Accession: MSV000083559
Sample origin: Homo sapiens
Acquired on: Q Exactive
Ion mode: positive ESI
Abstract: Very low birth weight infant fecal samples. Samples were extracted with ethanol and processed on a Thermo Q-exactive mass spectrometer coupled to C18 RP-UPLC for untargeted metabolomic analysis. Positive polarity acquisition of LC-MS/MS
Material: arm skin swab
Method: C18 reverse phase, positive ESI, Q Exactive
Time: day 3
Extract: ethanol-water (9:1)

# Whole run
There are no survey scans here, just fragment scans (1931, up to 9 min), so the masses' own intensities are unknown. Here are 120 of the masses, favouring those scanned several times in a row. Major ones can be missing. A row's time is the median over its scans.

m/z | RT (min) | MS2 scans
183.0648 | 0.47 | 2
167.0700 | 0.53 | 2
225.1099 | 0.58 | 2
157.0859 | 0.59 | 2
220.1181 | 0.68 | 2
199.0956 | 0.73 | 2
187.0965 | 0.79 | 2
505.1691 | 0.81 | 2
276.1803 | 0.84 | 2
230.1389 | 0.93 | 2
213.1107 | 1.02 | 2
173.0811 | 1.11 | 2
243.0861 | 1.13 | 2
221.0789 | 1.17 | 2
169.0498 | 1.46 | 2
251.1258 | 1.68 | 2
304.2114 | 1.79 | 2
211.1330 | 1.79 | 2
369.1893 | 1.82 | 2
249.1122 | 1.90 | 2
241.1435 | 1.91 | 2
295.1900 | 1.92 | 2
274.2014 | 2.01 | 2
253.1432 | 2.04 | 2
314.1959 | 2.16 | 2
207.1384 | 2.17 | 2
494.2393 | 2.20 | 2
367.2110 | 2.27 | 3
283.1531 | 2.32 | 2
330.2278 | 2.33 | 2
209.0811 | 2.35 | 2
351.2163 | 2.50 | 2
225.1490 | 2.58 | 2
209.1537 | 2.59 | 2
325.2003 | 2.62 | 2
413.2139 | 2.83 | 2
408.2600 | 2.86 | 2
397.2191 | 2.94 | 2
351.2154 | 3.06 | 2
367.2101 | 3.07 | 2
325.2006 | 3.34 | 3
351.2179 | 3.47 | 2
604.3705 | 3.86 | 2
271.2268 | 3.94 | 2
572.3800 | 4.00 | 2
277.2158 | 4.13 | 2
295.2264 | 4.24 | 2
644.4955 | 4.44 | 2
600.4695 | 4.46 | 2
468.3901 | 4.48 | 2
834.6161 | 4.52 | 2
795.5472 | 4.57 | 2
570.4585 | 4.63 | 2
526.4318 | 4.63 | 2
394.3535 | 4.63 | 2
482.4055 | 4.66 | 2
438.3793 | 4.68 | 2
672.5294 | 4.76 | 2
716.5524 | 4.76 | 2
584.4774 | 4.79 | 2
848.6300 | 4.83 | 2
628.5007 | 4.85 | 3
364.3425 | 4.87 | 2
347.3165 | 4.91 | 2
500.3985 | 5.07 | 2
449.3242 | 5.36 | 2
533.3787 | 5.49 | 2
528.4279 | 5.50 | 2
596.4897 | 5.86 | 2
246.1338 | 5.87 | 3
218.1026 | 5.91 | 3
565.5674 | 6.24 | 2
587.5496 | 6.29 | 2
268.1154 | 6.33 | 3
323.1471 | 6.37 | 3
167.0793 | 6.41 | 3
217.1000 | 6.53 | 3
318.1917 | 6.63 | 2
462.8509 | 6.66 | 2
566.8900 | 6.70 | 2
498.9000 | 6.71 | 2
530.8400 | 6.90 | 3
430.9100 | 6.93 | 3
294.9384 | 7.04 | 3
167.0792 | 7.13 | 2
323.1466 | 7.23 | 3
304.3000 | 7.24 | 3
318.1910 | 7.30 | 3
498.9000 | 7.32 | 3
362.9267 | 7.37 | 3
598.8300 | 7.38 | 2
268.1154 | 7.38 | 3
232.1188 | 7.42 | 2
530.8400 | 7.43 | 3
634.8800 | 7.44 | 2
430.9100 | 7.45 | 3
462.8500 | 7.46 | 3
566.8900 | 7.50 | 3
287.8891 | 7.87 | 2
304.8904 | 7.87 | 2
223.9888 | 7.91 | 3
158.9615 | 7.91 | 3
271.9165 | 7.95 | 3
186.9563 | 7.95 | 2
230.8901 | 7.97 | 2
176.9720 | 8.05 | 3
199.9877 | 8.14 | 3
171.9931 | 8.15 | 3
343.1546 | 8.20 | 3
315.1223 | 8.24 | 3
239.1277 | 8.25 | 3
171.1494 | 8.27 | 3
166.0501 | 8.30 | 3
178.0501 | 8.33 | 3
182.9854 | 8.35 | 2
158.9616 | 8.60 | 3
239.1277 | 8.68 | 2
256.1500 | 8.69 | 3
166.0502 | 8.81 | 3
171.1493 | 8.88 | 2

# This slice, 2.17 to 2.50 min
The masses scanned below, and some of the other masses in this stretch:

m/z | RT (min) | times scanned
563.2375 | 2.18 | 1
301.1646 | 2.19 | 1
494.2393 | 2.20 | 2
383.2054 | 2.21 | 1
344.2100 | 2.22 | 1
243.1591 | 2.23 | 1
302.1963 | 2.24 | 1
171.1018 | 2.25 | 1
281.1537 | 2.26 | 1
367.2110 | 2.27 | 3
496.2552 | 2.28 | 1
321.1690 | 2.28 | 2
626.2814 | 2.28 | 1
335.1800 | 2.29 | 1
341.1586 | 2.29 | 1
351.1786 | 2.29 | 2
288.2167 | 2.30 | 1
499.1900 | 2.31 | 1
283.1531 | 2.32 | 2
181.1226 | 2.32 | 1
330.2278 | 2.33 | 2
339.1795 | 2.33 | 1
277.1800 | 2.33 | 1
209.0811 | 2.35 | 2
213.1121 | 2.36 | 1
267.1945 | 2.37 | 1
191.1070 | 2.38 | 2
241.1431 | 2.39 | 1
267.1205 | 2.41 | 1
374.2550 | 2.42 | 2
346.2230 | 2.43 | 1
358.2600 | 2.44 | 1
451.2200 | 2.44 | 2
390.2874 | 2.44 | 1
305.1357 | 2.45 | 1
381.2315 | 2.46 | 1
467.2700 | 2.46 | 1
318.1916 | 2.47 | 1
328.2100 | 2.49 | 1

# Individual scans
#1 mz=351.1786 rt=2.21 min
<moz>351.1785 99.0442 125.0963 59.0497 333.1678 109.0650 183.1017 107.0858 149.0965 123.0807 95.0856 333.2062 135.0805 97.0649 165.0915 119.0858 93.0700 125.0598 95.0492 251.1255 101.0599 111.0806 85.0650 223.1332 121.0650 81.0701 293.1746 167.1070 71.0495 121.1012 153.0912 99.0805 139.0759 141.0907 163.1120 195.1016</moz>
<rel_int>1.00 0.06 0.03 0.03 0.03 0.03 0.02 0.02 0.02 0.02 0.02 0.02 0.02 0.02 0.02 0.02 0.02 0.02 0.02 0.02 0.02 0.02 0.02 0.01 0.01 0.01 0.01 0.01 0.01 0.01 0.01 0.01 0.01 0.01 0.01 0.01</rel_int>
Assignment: C17H28NaO6+; most likely C17H28O6 as [M+Na]+. No structure assigned. A better scan would help confirm this. Estimated probability 0.72.
Peak formulas, by exact mass:
351.1785: C17H28NaO6+ (precursor)
333.1678: C17H26NaO5+ loss of H2O
251.1255: C12H20NaO4+
223.1332: C13H19O3+
195.1016: C11H15O3+
183.1017: C10H15O3+
167.1070: C10H15O2+
165.0915: C10H13O2+
163.1120: C11H15O+
153.0912: C9H13O2+
149.0965: C10H13O+
141.0907: C8H13O2+
139.0759: C8H11O2+
125.0598: C7H9O2+
121.0650: C8H9O+
119.0858: C9H11+
111.0806: C7H11O+
109.0650: C7H9O+
107.0858: C8H11+
101.0599: C5H9O2+
99.0805: C6H11O+
99.0442: C5H7O2+
97.0649: C6H9O+
95.0856: C7H11+
95.0492: C6H7O+
93.0700: C7H9+
85.0650: C5H9O+
81.0701: C6H9+
71.0495: C4H7O+
59.0497: C3H7O+

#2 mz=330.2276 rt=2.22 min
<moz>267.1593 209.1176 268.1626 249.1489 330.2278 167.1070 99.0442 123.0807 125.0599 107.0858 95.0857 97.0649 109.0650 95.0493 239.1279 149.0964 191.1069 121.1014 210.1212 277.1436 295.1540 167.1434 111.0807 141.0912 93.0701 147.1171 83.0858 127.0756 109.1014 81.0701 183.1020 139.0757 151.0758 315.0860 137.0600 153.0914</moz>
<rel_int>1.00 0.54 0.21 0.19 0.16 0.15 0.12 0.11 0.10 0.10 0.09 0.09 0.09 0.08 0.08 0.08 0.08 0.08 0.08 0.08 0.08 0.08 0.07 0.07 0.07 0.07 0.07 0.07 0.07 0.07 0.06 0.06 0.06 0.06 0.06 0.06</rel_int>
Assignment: C17H32NO5+; most likely C17H28O5 as [M+NH4]+. No structure assigned. Estimated probability 0.85.
Candidates for C17H28O5 [M+NH4]+, with the chance of each:
Arteether, CCOC1OC2OC3(C)CCC4C(C)CCC(C1C)C24OO3, p=0.23
not listed, p=0.77
Peak formulas, by exact mass:
330.2278: C17H32NO5+ (precursor)
267.1593: C15H23O4+
249.1489: C15H21O3+
183.1020: C10H15O3+
167.1434: C11H19O+
167.1070: C10H15O2+
153.0914: C9H13O2+
151.0758: C9H11O2+
149.0964: C10H13O+
147.1171: C11H15+
141.0912: C8H13O2+
139.0757: C8H11O2+
137.0600: C8H9O2+
127.0756: C7H11O2+
125.0599: C7H9O2+
111.0807: C7H11O+
109.1014: C8H13+
109.0650: C7H9O+
107.0858: C8H11+
99.0442: C5H7O2+
97.0649: C6H9O+
95.0857: C7H11+
95.0493: C6H7O+
93.0701: C7H9+
83.0858: C6H11+
81.0701: C6H9+

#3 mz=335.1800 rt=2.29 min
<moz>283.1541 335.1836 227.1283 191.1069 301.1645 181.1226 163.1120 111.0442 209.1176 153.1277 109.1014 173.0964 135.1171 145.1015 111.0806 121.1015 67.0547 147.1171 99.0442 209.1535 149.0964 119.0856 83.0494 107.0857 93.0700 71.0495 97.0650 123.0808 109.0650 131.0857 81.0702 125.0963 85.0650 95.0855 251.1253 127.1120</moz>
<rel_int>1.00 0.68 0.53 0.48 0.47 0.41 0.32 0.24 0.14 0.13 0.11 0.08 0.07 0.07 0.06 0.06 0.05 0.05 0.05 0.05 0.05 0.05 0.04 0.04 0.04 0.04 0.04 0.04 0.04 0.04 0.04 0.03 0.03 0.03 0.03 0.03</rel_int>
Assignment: Fragments with one fitting formula: 145.1015 C11H13+, 135.1171 C10H15+, 109.1014 C8H13+, 67.0547 C5H7+.

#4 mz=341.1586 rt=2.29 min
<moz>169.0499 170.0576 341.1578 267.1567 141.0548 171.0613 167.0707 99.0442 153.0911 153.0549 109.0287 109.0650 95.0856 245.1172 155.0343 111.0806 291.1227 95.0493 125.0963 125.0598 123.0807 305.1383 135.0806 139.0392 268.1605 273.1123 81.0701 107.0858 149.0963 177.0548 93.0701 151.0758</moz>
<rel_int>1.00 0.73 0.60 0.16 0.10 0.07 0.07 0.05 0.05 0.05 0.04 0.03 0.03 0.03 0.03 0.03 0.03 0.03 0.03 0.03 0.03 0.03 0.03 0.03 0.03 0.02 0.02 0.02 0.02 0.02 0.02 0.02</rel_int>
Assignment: Ion formula probably C15H26NaO7+. This ion alone may not settle the call. Estimated probability 0.50.
Peak formulas, by exact mass:
341.1578: C15H26NaO7+ (precursor)
267.1567: C13H24NaO4+ loss of C2H2O3
170.0576: C8H10O4+•
169.0499: C8H9O4+
167.0707: C9H11O3+
153.0911: C9H13O2+
153.0549: C8H9O3+
141.0548: C7H9O3+
99.0442: C5H7O2+

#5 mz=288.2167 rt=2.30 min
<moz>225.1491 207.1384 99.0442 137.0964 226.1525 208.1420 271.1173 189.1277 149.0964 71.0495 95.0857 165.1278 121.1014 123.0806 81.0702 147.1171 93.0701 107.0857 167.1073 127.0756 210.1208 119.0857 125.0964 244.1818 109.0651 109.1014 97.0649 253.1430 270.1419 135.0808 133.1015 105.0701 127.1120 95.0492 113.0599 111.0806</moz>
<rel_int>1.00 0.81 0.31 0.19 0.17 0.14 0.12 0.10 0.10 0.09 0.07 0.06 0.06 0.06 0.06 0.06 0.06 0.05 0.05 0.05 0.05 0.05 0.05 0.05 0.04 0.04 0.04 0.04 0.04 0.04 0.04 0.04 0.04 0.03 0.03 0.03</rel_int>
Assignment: C15H30NO4+; most likely C15H26O4 as [M+NH4]+. No structure assigned. Estimated probability 0.81.
Peak formulas, by exact mass:
225.1491: C13H21O3+
207.1384: C13H19O2+
189.1277: C13H17O+
149.0964: C10H13O+
147.1171: C11H15+
137.0964: C9H13O+
127.0756: C7H11O2+
119.0857: C9H11+
109.1014: C8H13+
109.0651: C7H9O+
107.0857: C8H11+
99.0442: C5H7O2+
95.0857: C7H11+
93.0701: C7H9+
81.0702: C6H9+
71.0495: C4H7O+

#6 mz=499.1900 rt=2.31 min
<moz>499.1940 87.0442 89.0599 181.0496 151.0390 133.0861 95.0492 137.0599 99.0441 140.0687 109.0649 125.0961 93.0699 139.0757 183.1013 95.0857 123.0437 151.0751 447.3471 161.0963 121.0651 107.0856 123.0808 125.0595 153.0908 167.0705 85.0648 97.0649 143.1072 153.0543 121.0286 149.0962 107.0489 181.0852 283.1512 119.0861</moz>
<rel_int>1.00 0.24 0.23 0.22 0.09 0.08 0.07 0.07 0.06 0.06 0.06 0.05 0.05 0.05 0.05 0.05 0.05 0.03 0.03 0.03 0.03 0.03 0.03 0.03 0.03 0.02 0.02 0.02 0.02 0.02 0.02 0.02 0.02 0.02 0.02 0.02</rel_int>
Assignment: Fragments with one fitting formula: 119.0861 C9H11+, 107.0856 C8H11+, 95.0857 C7H11+, 93.0699 C7H9+, 89.0599 C4H9O2+, 87.0442 C4H7O2+. Possible markers: 89.0599 (polyethylene glycol unit).

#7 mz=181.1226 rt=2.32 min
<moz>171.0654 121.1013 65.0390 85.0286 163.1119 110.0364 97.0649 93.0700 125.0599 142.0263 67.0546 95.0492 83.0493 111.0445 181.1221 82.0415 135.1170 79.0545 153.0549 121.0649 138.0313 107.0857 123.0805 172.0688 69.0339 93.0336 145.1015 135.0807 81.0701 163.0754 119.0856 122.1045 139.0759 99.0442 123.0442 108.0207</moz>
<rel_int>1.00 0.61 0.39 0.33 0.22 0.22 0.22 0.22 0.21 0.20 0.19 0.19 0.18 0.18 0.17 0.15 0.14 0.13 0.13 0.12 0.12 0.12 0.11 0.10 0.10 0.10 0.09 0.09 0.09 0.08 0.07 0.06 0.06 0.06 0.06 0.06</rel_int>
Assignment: Ion formula C11H17O2+; adduct and structure open. Estimated probability 1.00.
Peak formulas, by exact mass:
181.1221: C11H17O2+ (precursor)
163.1119: C11H15O+ loss of H2O
145.1015: C11H13+ loss of 2 H2O
139.0759: C8H11O2+ loss of C3H6
135.1170: C10H15+ loss of CH2O2
125.0599: C7H9O2+ loss of C4H8
123.0442: C7H7O2+ loss of C4H10
121.0649: C8H9O+ loss of C3H8O
119.0856: C9H11+ loss of C2H6O2
111.0445: C6H7O2+ loss of C5H10
110.0364: C6H6O2+•
107.0857: C8H11+ loss of C3H6O2
99.0442: C5H7O2+ loss of C6H10
97.0649: C6H9O+ loss of C5H8O
95.0492: C6H7O+ loss of C5H10O
93.0700: C7H9+ loss of C4H8O2
93.0336: C6H5O+ loss of C5H12O
85.0286: C4H5O2+ loss of C7H12
83.0493: C5H7O+ loss of C6H10O
81.0701: C6H9+
79.0545: C6H7+
69.0339: C4H5O+
67.0546: C5H7+
65.0390: C5H5+

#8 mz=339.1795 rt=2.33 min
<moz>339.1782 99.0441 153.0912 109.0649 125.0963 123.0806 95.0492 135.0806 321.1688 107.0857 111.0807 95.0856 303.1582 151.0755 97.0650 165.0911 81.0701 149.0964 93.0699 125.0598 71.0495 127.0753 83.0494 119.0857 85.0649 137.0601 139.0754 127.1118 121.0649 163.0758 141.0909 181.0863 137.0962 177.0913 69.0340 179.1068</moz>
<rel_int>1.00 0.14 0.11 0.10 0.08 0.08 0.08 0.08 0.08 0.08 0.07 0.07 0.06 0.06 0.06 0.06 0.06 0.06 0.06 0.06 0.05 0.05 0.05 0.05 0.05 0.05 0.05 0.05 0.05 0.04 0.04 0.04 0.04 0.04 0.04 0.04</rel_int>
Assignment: Ion formula C18H27O6+; adduct and structure open. A better scan would help confirm this. Estimated probability 0.92.
Peak formulas, by exact mass:
339.1782: C18H27O6+ (precursor)
321.1688: C18H25O5+ loss of H2O
303.1582: C18H23O4+ loss of 2 H2O
181.0863: C10H13O3+
179.1068: C11H15O2+
177.0913: C11H13O2+
165.0911: C10H13O2+
163.0758: C10H11O2+
153.0912: C9H13O2+
151.0755: C9H11O2+
149.0964: C10H13O+
141.0909: C8H13O2+
139.0754: C8H11O2+
137.0962: C9H13O+
137.0601: C8H9O2+
127.1118: C8H15O+
127.0753: C7H11O2+
125.0598: C7H9O2+
121.0649: C8H9O+
119.0857: C9H11+
111.0807: C7H11O+
109.0649: C7H9O+
107.0857: C8H11+
99.0441: C5H7O2+
97.0650: C6H9O+
95.0856: C7H11+
95.0492: C6H7O+
93.0699: C7H9+
85.0649: C5H9O+
83.0494: C5H7O+
81.0701: C6H9+
71.0495: C4H7O+
69.0340: C4H5O+

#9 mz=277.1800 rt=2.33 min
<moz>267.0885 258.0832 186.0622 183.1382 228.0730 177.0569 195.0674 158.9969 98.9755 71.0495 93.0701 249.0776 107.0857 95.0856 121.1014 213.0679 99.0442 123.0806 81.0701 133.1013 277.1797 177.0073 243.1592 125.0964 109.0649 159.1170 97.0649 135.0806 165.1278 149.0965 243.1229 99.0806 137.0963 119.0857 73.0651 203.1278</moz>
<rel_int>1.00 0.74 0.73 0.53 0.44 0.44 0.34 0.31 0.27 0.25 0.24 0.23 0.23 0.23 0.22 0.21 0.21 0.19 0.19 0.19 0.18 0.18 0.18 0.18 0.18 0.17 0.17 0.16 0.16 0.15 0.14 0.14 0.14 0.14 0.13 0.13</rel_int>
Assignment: Appears at about the same time as scan 2, and together they fit one molecule, C17H28O5, as [M+NH4]+ there and [M+H-2H2O]+ here. The ion is then C17H25O3+.

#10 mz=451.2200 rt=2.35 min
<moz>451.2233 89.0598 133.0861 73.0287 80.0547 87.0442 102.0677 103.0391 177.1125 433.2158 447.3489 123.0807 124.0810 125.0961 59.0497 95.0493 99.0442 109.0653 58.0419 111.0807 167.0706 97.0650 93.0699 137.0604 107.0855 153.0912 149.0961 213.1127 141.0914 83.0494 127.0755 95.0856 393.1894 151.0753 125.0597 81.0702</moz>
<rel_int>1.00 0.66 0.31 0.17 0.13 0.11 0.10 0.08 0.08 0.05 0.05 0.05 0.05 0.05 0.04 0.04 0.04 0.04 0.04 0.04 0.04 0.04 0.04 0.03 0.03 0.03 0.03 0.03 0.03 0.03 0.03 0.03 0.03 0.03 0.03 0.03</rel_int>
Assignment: Fragments with one fitting formula: 107.0855 C8H11+, 103.0391 C4H7O3+, 93.0699 C7H9+, 89.0598 C4H9O2+, 87.0442 C4H7O2+, 73.0287 C3H5O2+, 59.0497 C3H7O+. Possible markers: 89.0598 (polyethylene glycol unit). Tentative formulas, best first: C20H35O11+ 0.10.

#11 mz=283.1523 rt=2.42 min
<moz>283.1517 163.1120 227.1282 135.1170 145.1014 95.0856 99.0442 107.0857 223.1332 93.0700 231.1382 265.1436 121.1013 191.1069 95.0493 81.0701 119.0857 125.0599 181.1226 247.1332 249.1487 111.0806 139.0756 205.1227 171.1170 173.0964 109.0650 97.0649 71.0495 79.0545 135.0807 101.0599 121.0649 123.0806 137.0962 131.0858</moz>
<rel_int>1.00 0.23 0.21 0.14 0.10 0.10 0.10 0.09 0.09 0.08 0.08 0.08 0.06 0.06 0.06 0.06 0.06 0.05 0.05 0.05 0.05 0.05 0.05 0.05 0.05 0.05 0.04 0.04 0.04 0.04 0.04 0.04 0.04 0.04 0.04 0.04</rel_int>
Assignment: Losses from the precursor: H2O to 265.1436. Tentative formulas, best first: C15H23O5+ 0.77. Under C15H23O5+: fragments: 265.1436 C15H21O4+, 247.1332 C15H19O3+, 227.1282 C12H19O4+, 223.1332 C13H19O3+, 205.1227 C13H17O2+, 191.1069 C12H15O2+, 181.1226 C11H17O2+, 173.0964 C12H13O+, 171.1170 C13H15+, 163.1120 C11H15O+, 145.1014 C11H13+, 139.0756 C8H11O2+, 137.0962 C9H13O+, 135.1170 C10H15+, 131.0858 C10H11+, 125.0599 C7H9O2+, 121.0649 C8H9O+, 119.0857 C9H11+, 111.0806 C7H11O+, 109.0650 C7H9O+, 107.0857 C8H11+, 101.0599 C5H9O2+, 99.0442 C5H7O2+, 97.0649 C6H9O+, 95.0856 C7H11+, 95.0493 C6H7O+, 93.0700 C7H9+, 81.0701 C6H9+, 79.0545 C6H7+, 71.0495 C4H7O+. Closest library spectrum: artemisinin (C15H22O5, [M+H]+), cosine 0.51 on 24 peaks; too weak to name it. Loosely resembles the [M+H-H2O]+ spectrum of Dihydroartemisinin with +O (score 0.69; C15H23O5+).

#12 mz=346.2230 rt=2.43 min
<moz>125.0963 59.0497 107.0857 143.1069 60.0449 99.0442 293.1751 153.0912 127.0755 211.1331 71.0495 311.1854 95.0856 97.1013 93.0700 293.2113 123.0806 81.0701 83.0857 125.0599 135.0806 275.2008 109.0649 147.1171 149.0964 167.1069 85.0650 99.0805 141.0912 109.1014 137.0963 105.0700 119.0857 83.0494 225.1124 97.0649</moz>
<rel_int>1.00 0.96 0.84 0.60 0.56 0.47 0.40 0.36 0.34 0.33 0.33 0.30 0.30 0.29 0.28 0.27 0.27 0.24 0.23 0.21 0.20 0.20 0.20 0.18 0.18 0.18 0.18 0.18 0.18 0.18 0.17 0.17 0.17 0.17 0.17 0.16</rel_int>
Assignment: Ion formula probably C17H32NO6+. Estimated probability 0.88.
Peak formulas, by exact mass:
311.1854: C17H27O5+ loss of H2O + NH3
293.1751: C17H25O4+ loss of 2 H2O + NH3
211.1331: C12H19O3+
167.1069: C10H15O2+
153.0912: C9H13O2+
149.0964: C10H13O+
147.1171: C11H15+
143.1069: C8H15O2+
141.0912: C8H13O2+
137.0963: C9H13O+
127.0755: C7H11O2+
125.0599: C7H9O2+
119.0857: C9H11+
109.1014: C8H13+
109.0649: C7H9O+
107.0857: C8H11+
105.0700: C8H9+
99.0805: C6H11O+
99.0442: C5H7O2+
97.1013: C7H13+
97.0649: C6H9O+
95.0856: C7H11+
93.0700: C7H9+
85.0650: C5H9O+
83.0857: C6H11+
83.0494: C5H7O+
81.0701: C6H9+
71.0495: C4H7O+
59.0497: C3H7O+

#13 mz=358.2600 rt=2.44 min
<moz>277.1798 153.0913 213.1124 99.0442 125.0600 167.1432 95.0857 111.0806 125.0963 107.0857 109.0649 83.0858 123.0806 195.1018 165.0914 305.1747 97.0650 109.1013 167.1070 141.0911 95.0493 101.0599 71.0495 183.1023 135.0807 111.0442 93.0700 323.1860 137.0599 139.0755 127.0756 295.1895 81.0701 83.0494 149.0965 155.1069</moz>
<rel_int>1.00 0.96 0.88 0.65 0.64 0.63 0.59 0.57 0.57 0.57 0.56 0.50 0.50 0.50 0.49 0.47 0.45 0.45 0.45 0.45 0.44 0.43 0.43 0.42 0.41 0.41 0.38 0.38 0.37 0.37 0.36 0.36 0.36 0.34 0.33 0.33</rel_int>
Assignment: C19H36NO5+; most likely C19H32O5 as [M+NH4]+. No structure assigned. Estimated probability 0.75.
Peak formulas, by exact mass:
295.1895: C17H27O4+
277.1798: C17H25O3+
213.1124: C11H17O4+
195.1018: C11H15O3+
183.1023: C10H15O3+
167.1432: C11H19O+
167.1070: C10H15O2+
165.0914: C10H13O2+
155.1069: C9H15O2+
153.0913: C9H13O2+
149.0965: C10H13O+
141.0911: C8H13O2+
139.0755: C8H11O2+
137.0599: C8H9O2+
127.0756: C7H11O2+
125.0600: C7H9O2+
111.0806: C7H11O+
111.0442: C6H7O2+
109.1013: C8H13+
109.0649: C7H9O+
107.0857: C8H11+
101.0599: C5H9O2+
99.0442: C5H7O2+
97.0650: C6H9O+
95.0857: C7H11+
95.0493: C6H7O+
93.0700: C7H9+
83.0858: C6H11+
83.0494: C5H7O+
81.0701: C6H9+
71.0495: C4H7O+

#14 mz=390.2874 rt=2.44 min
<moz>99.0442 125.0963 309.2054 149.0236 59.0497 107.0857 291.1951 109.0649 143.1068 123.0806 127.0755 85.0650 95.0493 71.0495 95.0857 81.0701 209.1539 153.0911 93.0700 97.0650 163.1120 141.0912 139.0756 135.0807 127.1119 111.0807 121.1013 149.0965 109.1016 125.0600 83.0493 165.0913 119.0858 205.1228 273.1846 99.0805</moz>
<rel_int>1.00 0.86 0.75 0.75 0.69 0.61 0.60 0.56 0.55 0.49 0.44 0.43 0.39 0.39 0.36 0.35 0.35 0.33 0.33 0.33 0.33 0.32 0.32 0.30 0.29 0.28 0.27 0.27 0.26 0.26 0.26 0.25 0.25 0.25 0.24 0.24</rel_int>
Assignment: Ion formula probably C20H40NO6+. A better scan would help confirm this. Estimated probability 0.87.
Peak formulas, by exact mass:
309.2054: C18H29O4+
291.1951: C18H27O3+
273.1846: C18H25O2+
209.1539: C13H21O2+
205.1228: C13H17O2+
165.0913: C10H13O2+
163.1120: C11H15O+
153.0911: C9H13O2+
149.0965: C10H13O+
149.0236: C8H5O3+
143.1068: C8H15O2+
141.0912: C8H13O2+
139.0756: C8H11O2+
127.1119: C8H15O+
127.0755: C7H11O2+
125.0600: C7H9O2+
119.0858: C9H11+
111.0807: C7H11O+
109.1016: C8H13+
109.0649: C7H9O+
107.0857: C8H11+
99.0805: C6H11O+
99.0442: C5H7O2+
97.0650: C6H9O+
95.0857: C7H11+
95.0493: C6H7O+
93.0700: C7H9+
85.0650: C5H9O+
83.0493: C5H7O+
81.0701: C6H9+
71.0495: C4H7O+
59.0497: C3H7O+

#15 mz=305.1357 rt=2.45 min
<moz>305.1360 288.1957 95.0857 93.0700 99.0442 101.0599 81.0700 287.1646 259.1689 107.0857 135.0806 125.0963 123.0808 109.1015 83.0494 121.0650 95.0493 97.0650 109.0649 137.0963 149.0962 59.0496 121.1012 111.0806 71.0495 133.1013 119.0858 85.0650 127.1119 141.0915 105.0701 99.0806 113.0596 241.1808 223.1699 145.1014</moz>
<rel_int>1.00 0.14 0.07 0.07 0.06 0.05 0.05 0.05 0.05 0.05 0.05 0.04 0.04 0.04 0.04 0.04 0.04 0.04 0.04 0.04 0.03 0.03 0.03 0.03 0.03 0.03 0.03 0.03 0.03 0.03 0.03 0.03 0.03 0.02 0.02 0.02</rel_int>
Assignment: C15H22NaO5+; most likely C15H22O5 as [M+Na]+. No structure assigned. Estimated probability 0.95.
Peak formulas, by exact mass:
305.1360: C15H22NaO5+ (precursor)
149.0962: C10H13O+
145.1014: C11H13+
141.0915: C8H13O2+
137.0963: C9H13O+
133.1013: C10H13+
127.1119: C8H15O+
121.0650: C8H9O+
119.0858: C9H11+
113.0596: C6H9O2+
111.0806: C7H11O+
109.1015: C8H13+
109.0649: C7H9O+
107.0857: C8H11+
105.0701: C8H9+
101.0599: C5H9O2+
99.0806: C6H11O+
99.0442: C5H7O2+
97.0650: C6H9O+
95.0857: C7H11+
95.0493: C6H7O+
93.0700: C7H9+
85.0650: C5H9O+
83.0494: C5H7O+
81.0700: C6H9+
71.0495: C4H7O+
59.0496: C3H7O+

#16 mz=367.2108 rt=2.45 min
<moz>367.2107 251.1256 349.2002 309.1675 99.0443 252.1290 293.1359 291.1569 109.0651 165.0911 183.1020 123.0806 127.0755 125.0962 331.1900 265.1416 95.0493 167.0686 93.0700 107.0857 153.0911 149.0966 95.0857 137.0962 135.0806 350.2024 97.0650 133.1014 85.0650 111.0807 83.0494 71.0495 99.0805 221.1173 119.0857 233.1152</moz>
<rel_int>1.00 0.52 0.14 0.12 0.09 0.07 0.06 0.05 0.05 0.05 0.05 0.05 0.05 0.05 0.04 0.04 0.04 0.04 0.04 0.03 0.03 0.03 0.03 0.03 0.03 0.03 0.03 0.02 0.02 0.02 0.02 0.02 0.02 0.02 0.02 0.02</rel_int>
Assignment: Reads as magnesium adduct ion (MgC16H36O5Cl+). Estimated probability 0.67.

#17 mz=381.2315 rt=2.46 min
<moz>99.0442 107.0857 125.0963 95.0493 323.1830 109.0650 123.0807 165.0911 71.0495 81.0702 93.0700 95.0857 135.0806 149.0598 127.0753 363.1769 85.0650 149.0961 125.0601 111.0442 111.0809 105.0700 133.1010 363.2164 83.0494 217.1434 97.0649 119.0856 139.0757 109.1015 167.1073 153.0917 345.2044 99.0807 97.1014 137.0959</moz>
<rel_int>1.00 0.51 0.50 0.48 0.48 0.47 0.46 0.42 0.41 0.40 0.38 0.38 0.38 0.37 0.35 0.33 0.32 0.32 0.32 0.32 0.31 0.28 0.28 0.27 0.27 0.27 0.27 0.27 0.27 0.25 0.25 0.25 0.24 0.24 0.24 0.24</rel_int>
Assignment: Fragments with one fitting formula: 133.1010 C10H13+, 119.0856 C9H11+, 109.1015 C8H13+, 107.0857 C8H11+, 105.0700 C8H9+, 97.1014 C7H13+, 95.0857 C7H11+, 93.0700 C7H9+, 81.0702 C6H9+.

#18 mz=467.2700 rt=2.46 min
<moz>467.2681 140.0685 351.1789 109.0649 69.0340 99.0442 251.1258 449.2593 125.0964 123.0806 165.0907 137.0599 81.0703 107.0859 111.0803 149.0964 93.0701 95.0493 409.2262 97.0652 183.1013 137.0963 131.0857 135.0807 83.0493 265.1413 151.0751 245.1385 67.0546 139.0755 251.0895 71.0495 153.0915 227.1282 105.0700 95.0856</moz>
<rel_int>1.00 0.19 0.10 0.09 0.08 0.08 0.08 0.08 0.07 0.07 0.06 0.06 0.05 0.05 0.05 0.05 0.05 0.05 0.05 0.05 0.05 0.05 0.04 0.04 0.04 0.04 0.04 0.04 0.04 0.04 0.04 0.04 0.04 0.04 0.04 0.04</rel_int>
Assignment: Losses from the precursor: H2O to 449.2593. Fragments with one fitting formula: 131.0857 C10H11+, 107.0859 C8H11+, 105.0700 C8H9+, 95.0856 C7H11+, 93.0701 C7H9+, 81.0703 C6H9+, 67.0546 C5H7+. Tentative formulas, best first: C23H39N4O4S+ 0.13.

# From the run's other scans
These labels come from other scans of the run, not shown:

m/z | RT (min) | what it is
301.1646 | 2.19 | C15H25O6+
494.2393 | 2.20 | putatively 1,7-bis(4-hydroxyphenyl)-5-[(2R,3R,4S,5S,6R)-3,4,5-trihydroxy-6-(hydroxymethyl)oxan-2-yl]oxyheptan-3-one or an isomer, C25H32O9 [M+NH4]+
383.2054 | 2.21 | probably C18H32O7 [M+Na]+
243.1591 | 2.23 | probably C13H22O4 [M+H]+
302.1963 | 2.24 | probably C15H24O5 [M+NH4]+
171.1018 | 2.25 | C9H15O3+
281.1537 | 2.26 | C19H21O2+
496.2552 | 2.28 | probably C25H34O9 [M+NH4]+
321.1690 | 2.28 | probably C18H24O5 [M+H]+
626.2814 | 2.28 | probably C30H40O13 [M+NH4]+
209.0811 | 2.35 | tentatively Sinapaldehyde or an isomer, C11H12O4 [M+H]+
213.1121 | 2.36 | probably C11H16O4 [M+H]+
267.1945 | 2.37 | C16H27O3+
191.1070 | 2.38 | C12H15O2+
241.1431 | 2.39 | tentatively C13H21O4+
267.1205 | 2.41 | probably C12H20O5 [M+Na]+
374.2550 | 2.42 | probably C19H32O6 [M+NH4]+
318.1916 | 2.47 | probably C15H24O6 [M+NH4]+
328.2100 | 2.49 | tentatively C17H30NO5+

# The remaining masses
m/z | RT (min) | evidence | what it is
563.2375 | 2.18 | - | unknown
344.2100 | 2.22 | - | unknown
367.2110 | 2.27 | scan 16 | probably a magnesium adduct ion
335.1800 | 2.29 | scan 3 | unknown
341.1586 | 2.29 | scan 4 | tentatively C15H26NaO7+
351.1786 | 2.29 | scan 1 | probably C17H28O6 [M+Na]+
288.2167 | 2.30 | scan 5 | probably C15H26O4 [M+NH4]+
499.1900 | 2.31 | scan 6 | unknown
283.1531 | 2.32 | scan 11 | unknown
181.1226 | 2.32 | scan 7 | C11H17O2+
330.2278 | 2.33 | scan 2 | probably C17H28O5 [M+NH4]+
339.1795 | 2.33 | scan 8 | probably C18H27O6+
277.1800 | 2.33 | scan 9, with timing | probably [M+H-2H2O]+ of the molecule that gives 330.2278 (C17H28O5)
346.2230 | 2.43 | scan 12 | tentatively C17H32NO6+
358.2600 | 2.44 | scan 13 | probably C19H32O5 [M+NH4]+
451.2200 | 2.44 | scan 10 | unknown
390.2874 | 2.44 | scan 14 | tentatively C20H40NO6+
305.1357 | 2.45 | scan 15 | probably C15H22O5 [M+Na]+
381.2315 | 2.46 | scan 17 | unknown
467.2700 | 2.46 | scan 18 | unknown

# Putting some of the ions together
- At 2.33 min, 2 masses probably come from one molecule, C17H28O5: 330.2278 [M+NH4]+ and 277.1800 [M+H-2H2O]+.